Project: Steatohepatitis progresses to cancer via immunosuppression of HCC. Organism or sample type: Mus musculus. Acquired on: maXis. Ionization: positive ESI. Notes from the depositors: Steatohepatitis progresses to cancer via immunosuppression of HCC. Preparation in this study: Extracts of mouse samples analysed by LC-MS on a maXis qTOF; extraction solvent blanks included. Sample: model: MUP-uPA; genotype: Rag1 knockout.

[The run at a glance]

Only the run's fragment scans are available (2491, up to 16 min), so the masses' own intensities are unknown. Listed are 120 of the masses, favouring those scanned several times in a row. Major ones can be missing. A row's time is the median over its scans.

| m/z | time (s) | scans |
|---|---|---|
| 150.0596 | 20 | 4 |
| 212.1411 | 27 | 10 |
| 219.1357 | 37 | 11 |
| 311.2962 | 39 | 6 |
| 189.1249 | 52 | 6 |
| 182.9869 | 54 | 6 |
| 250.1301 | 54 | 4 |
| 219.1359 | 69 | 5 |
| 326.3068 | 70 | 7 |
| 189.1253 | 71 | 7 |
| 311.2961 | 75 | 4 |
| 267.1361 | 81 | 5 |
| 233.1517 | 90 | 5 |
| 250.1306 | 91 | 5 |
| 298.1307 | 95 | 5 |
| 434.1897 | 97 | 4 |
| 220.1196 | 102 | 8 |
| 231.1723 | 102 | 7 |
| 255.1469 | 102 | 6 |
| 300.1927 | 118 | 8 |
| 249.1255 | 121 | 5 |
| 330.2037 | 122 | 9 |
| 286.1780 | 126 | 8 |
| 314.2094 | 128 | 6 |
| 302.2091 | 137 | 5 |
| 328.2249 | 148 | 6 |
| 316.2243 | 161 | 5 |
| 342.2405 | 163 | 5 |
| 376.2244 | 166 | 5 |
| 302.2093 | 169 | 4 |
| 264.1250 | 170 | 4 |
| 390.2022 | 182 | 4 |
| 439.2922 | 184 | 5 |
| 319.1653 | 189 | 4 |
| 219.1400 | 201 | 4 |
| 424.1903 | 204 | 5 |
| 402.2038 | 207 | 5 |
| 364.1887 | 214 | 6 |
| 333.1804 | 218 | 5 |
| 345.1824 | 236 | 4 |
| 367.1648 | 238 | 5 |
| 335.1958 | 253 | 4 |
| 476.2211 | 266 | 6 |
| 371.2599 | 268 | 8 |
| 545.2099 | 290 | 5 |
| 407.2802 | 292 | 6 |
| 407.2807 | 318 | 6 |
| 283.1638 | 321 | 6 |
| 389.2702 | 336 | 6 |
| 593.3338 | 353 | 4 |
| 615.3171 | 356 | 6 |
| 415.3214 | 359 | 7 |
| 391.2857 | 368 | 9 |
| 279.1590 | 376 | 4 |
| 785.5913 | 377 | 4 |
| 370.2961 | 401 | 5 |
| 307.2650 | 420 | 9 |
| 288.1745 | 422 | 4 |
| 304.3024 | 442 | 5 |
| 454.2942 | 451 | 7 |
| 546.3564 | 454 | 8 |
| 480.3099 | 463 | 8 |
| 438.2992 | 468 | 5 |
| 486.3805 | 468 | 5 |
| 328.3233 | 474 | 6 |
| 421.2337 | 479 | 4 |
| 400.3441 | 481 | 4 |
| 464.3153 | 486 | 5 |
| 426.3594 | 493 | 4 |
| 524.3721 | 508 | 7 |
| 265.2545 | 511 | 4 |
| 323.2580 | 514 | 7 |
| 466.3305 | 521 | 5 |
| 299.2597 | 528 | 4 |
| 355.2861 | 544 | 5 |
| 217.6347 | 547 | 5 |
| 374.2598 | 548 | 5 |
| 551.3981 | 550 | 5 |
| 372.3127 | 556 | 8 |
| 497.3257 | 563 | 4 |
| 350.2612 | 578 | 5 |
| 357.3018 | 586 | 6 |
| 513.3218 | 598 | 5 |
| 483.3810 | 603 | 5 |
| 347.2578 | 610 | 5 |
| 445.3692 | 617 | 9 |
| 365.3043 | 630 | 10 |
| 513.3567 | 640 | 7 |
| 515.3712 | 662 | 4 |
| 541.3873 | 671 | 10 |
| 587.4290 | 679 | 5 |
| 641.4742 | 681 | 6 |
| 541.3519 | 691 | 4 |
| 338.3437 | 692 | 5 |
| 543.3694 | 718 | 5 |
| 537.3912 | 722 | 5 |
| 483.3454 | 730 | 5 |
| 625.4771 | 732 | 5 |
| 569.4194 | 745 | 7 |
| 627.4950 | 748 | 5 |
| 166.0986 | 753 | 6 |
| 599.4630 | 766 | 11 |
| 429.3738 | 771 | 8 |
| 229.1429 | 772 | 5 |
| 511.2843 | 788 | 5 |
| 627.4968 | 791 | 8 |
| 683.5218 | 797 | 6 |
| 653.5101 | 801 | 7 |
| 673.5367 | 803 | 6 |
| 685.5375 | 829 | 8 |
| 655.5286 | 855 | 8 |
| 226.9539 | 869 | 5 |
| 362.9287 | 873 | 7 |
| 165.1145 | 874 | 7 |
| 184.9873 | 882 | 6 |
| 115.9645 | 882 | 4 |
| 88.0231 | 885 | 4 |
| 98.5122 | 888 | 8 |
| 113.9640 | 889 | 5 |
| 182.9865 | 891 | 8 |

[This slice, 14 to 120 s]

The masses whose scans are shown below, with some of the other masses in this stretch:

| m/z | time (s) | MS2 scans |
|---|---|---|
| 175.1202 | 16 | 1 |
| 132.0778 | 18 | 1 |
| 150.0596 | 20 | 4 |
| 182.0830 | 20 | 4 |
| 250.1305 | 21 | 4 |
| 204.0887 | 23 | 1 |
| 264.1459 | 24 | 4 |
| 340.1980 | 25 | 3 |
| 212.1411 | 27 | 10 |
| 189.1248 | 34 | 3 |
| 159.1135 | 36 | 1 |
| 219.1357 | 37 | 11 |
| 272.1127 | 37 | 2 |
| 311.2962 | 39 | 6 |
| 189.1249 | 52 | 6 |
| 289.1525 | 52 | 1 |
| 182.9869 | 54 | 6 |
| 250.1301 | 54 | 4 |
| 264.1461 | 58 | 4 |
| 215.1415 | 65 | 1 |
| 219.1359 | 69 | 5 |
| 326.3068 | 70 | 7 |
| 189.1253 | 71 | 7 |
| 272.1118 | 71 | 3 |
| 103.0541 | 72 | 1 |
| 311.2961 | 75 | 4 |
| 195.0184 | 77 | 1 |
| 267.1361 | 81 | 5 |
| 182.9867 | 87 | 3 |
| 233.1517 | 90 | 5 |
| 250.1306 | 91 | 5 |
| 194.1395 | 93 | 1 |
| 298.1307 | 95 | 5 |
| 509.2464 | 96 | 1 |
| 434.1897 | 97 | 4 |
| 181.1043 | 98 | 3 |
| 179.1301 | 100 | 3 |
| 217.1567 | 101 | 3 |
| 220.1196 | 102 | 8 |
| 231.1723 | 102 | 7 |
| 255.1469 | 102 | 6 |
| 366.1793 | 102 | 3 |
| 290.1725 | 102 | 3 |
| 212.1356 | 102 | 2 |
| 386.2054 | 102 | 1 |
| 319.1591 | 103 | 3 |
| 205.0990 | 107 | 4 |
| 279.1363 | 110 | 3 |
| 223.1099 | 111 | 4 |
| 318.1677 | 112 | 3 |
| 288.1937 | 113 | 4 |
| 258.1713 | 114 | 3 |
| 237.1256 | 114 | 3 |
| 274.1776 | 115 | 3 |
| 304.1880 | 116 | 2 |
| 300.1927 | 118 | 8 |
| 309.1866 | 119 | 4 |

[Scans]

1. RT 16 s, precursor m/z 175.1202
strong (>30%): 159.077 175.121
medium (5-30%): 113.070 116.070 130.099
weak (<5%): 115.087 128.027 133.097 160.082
Composition C6H15N4O2+; not identified further. Some main peaks are unassigned, so the spectrum may be mixed.

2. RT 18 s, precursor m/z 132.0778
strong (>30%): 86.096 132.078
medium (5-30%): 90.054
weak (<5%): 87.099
Composition C4H10N3O2+; not identified further.

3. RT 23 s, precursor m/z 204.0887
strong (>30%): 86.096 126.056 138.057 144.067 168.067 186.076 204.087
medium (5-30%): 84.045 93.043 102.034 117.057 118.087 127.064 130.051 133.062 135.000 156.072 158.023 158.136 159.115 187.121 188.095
[M+H-H2O]+ of C8H15NO6; a weak lead is N-acetylglucosamine, CC(=O)NC1C(O)OC(CO)C(O)C1O or something close to it. Likely class: Organooxygen compounds.
Fragment ions:
- 204.087 precursor
- 186.076 C8H12NO4+ (H2O lost)
- 168.067 C8H10NO3+ (2 H2O lost)
- 144.067 C6H10NO3+ (C2H4O2 lost)
- 138.057 C7H8NO2+
- 130.051 C5H8NO3+ (C3H6O2 lost)
- 126.056 C6H8NO2+ (C2H6O3 lost)
- 118.087 C5H12NO2+ (C3H2O3 lost)
- 117.057 C5H9O3+ (C3H5NO2 lost)
- 102.034 C7H4N+
- 86.096 C5H12N+
- 84.045 C4H6NO+
Chance of each structure for C8H15NO6 [M+H-H2O]+:
- N-acetylglucosamine, CC(=O)NC1C(O)OC(CO)C(O)C1O: 0.10
- N-Acetyl-D-Mannosamine, CC(=O)NC(C=O)C(O)C(O)C(O)CO: 0.10
- other: 0.80

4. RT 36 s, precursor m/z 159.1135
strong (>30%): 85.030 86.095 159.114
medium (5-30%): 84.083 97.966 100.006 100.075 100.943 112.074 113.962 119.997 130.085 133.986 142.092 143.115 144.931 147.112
Tentative composition C7H15N2O2+. This scan alone may not settle the call.

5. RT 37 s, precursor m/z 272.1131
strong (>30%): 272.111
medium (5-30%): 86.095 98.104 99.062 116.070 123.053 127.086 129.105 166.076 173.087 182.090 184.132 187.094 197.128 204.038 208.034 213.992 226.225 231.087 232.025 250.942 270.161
Tentative composition C10H19NNaO6+. This ion alone may not settle the call.

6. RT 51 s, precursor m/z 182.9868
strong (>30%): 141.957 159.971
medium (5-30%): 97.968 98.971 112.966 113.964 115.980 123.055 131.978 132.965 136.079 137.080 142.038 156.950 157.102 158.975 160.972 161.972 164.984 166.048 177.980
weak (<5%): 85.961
Reads as inorganic or metal-containing ion.

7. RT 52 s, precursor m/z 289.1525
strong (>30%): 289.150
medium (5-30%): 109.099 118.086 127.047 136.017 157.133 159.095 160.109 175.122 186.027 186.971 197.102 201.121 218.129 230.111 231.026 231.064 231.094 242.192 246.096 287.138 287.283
Tentative composition C11H21N4O5+. This scan alone may not settle the call.

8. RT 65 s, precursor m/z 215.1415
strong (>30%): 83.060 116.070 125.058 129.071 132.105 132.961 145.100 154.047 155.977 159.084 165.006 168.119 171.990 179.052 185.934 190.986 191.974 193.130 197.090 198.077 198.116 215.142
Tentative composition C10H19N2O3+. This scan alone may not settle the call. Some main peaks are unassigned, so the spectrum may be mixed.

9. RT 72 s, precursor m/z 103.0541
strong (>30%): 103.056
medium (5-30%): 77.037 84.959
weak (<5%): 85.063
Composition C8H7+; not identified further. May be an in-source fragment.

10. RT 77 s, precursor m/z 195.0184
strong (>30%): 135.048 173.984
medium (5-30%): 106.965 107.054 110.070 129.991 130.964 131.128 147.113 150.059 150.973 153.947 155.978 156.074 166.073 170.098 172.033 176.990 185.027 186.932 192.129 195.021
Reads as inorganic or metal-containing ion. This scan alone may not settle the call.

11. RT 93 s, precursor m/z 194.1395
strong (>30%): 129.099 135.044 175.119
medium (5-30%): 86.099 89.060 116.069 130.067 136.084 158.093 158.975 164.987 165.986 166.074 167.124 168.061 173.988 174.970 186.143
Low-mass fragments fit 89.060 C4H9O2+, 86.099 C5H12N+. Possible markers: 89.060 (polyethylene glycol unit), 86.099 (leucine or isoleucine immonium).

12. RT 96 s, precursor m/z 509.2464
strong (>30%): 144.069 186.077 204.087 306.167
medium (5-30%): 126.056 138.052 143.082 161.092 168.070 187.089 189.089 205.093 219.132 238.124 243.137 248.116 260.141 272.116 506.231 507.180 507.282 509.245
Mass differences fit C8H13NO5 to 306.167.

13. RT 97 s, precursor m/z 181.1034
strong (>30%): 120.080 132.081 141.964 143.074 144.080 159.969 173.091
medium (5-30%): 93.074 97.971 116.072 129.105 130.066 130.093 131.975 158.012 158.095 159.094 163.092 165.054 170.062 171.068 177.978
Mass differences fit H2O to 163.092.

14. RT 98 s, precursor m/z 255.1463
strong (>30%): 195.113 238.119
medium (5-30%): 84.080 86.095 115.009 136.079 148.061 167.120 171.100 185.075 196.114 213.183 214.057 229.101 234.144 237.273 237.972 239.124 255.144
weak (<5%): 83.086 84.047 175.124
Tentative composition C11H19N4O3+.
Fragment ions:
- 255.144 precursor
- 238.119 C11H16N3O3+ (NH3 lost)
- 195.113 C10H15N2O2+ (CH4N2O lost)
- 167.120 C9H15N2O+ (C2H4N2O2 lost)
- 86.095 C5H12N+
- 84.080 C5H10N+
- 84.047 C4H6NO+
- 83.086 C6H11+

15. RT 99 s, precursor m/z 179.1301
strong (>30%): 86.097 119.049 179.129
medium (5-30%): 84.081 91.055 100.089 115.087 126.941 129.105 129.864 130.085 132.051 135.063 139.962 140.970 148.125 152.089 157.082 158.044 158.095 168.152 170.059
Low-mass fragments fit 86.097 C5H12N+, 84.081 C5H10N+. Possible markers: 86.097 (leucine or isoleucine immonium), 84.081 (lysine or pipecolate immonium).

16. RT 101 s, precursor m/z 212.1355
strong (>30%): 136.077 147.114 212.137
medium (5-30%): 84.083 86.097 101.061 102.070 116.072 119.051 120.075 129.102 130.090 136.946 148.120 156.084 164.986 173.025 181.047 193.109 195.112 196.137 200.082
Low-mass fragments fit 86.097 C5H12N+. Possible markers: 86.097 (leucine or isoleucine immonium).

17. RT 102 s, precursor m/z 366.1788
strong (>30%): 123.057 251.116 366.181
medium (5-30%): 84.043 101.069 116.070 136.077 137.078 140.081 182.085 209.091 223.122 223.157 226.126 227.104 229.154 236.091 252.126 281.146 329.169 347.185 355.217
Low-mass fragments fit 116.070 C5H10NO2+. Formula candidates: C14H29N3O6P+, score 0.22.

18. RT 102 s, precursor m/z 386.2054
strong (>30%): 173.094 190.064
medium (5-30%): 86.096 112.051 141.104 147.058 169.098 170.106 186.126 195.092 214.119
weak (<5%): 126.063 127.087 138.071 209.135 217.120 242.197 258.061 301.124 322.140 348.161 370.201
Likely formula C16H27N5O6 ([M+H]+, ion C16H28N5O6+). This scan alone may not settle the call.
Fragment ions:
- 322.140 C15H20N3O5+
- 217.120 C9H17N2O4+
- 214.119 C9H16N3O3+
- 195.092 C13H11N2+
- 186.126 C8H16N3O2+
- 173.094 C7H13N2O3+
- 169.098 C8H13N2O2+
- 141.104 C7H13N2O+
- 127.087 C6H11N2O+
- 112.051 C4H6N3O+
- 86.096 C5H12N+
Chance of each structure for C16H27N5O6 [M+H]+:
- CC(C)C(NC(=O)C(N)CC(N)=O)C(=O)N1CCCC1C(=O)NCC(=O)O (in silico): 0.06
- CC(C)C(NC(=O)C(N)CC(N)=O)C(=O)NCC(=O)N1CCCC1C(=O)O (in silico): 0.04
- other: 0.90

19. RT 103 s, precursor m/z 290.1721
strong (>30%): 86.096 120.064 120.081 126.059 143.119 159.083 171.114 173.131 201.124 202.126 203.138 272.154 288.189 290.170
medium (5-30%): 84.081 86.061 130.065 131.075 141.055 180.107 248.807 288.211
Composition C12H24N3O5+; not identified further. This scan alone may not settle the call.

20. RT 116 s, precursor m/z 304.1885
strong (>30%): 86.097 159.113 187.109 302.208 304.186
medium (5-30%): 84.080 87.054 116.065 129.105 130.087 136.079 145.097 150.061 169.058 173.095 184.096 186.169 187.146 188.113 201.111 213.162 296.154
Likely formula C13H25N3O5 ([M+H]+, ion C13H26N3O5+). This scan alone may not settle the call.
Fragment ions:
- 304.186 precursor
- 213.162 C11H21N2O2+ (C2H5NO3 lost)
- 187.146 C9H19N2O2+
- 187.109 C8H15N2O3+
- 184.096 C9H14NO3+
- 173.095 C7H13N2O3+
- 159.113 C7H15N2O2+
- 145.097 C6H13N2O2+
- 130.087 C6H12NO2+
- 129.105 C6H13N2O+
- 87.054 C3H7N2O+
- 86.097 C5H12N+
- 84.080 C5H10N+

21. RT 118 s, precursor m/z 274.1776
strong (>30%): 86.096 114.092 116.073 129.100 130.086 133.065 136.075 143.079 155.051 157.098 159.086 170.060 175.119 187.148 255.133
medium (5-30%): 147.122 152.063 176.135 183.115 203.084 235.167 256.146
Mass differences fit C3H9NO2 to 183.115. Low-mass fragments fit 116.073 C5H10NO2+, 86.096 C5H12N+. Possible markers: 86.096 (leucine or isoleucine immonium). Formula candidates: C17H24NO2+, score 0.18.

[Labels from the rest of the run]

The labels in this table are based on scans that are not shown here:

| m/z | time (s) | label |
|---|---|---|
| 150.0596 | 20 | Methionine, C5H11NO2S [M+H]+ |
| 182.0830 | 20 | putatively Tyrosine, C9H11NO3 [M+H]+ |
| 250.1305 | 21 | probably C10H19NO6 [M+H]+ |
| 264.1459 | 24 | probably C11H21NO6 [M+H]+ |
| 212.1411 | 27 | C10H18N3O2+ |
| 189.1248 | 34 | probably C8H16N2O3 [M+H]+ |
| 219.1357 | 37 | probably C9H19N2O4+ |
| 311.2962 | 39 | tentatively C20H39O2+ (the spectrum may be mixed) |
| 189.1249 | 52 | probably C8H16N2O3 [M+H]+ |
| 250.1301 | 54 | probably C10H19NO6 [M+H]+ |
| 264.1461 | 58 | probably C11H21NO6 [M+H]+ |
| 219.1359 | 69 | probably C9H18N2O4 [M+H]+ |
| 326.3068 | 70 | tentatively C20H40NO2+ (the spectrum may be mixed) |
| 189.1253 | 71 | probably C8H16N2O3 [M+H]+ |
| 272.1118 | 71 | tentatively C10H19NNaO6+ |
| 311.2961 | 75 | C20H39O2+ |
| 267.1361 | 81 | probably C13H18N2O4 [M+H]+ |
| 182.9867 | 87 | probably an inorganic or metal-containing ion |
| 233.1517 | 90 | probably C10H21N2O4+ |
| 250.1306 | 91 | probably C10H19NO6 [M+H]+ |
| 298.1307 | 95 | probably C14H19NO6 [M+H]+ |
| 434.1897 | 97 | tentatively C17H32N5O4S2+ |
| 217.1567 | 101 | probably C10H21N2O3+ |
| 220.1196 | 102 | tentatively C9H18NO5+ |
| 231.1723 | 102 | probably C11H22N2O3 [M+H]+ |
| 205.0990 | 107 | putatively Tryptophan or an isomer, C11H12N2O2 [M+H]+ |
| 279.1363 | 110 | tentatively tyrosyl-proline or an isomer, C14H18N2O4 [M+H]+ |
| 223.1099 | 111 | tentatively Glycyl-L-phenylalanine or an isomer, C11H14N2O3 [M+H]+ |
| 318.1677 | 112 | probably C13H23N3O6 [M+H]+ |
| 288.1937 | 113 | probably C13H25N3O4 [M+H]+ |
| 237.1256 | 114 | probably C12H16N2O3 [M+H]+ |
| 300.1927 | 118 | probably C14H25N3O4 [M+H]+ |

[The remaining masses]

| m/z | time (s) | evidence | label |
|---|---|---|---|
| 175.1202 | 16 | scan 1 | probably C6H15N4O2+ (the spectrum may be mixed) |
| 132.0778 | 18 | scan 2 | probably C4H10N3O2+ |
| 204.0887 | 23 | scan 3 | tentatively N-acetylglucosamine or an isomer, C8H15NO6 [M+H-H2O]+ |
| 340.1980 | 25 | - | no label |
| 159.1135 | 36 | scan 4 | tentatively C7H15N2O2+ |
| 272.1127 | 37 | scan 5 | tentatively C10H19NNaO6+ |
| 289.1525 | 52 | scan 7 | tentatively C11H21N4O5+ |
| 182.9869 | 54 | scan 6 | probably an inorganic or metal-containing ion |
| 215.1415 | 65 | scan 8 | tentatively C10H19N2O3+ (the spectrum may be mixed) |
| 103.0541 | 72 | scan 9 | probably C8H7+ |
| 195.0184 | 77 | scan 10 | probably an inorganic or metal-containing ion |
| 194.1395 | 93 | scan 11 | no label |
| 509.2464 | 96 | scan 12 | no label |
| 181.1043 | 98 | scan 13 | no label |
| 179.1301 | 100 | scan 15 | no label |
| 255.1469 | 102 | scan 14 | tentatively C11H19N4O3+ |
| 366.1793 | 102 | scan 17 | no label |
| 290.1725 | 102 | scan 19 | probably C12H24N3O5+ |
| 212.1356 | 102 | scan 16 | no label |
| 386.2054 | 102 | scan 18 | probably C16H27N5O6 [M+H]+ |
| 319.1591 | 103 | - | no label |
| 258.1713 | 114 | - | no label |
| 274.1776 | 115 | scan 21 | no label |
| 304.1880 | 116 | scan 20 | probably C13H25N3O5 [M+H]+ |
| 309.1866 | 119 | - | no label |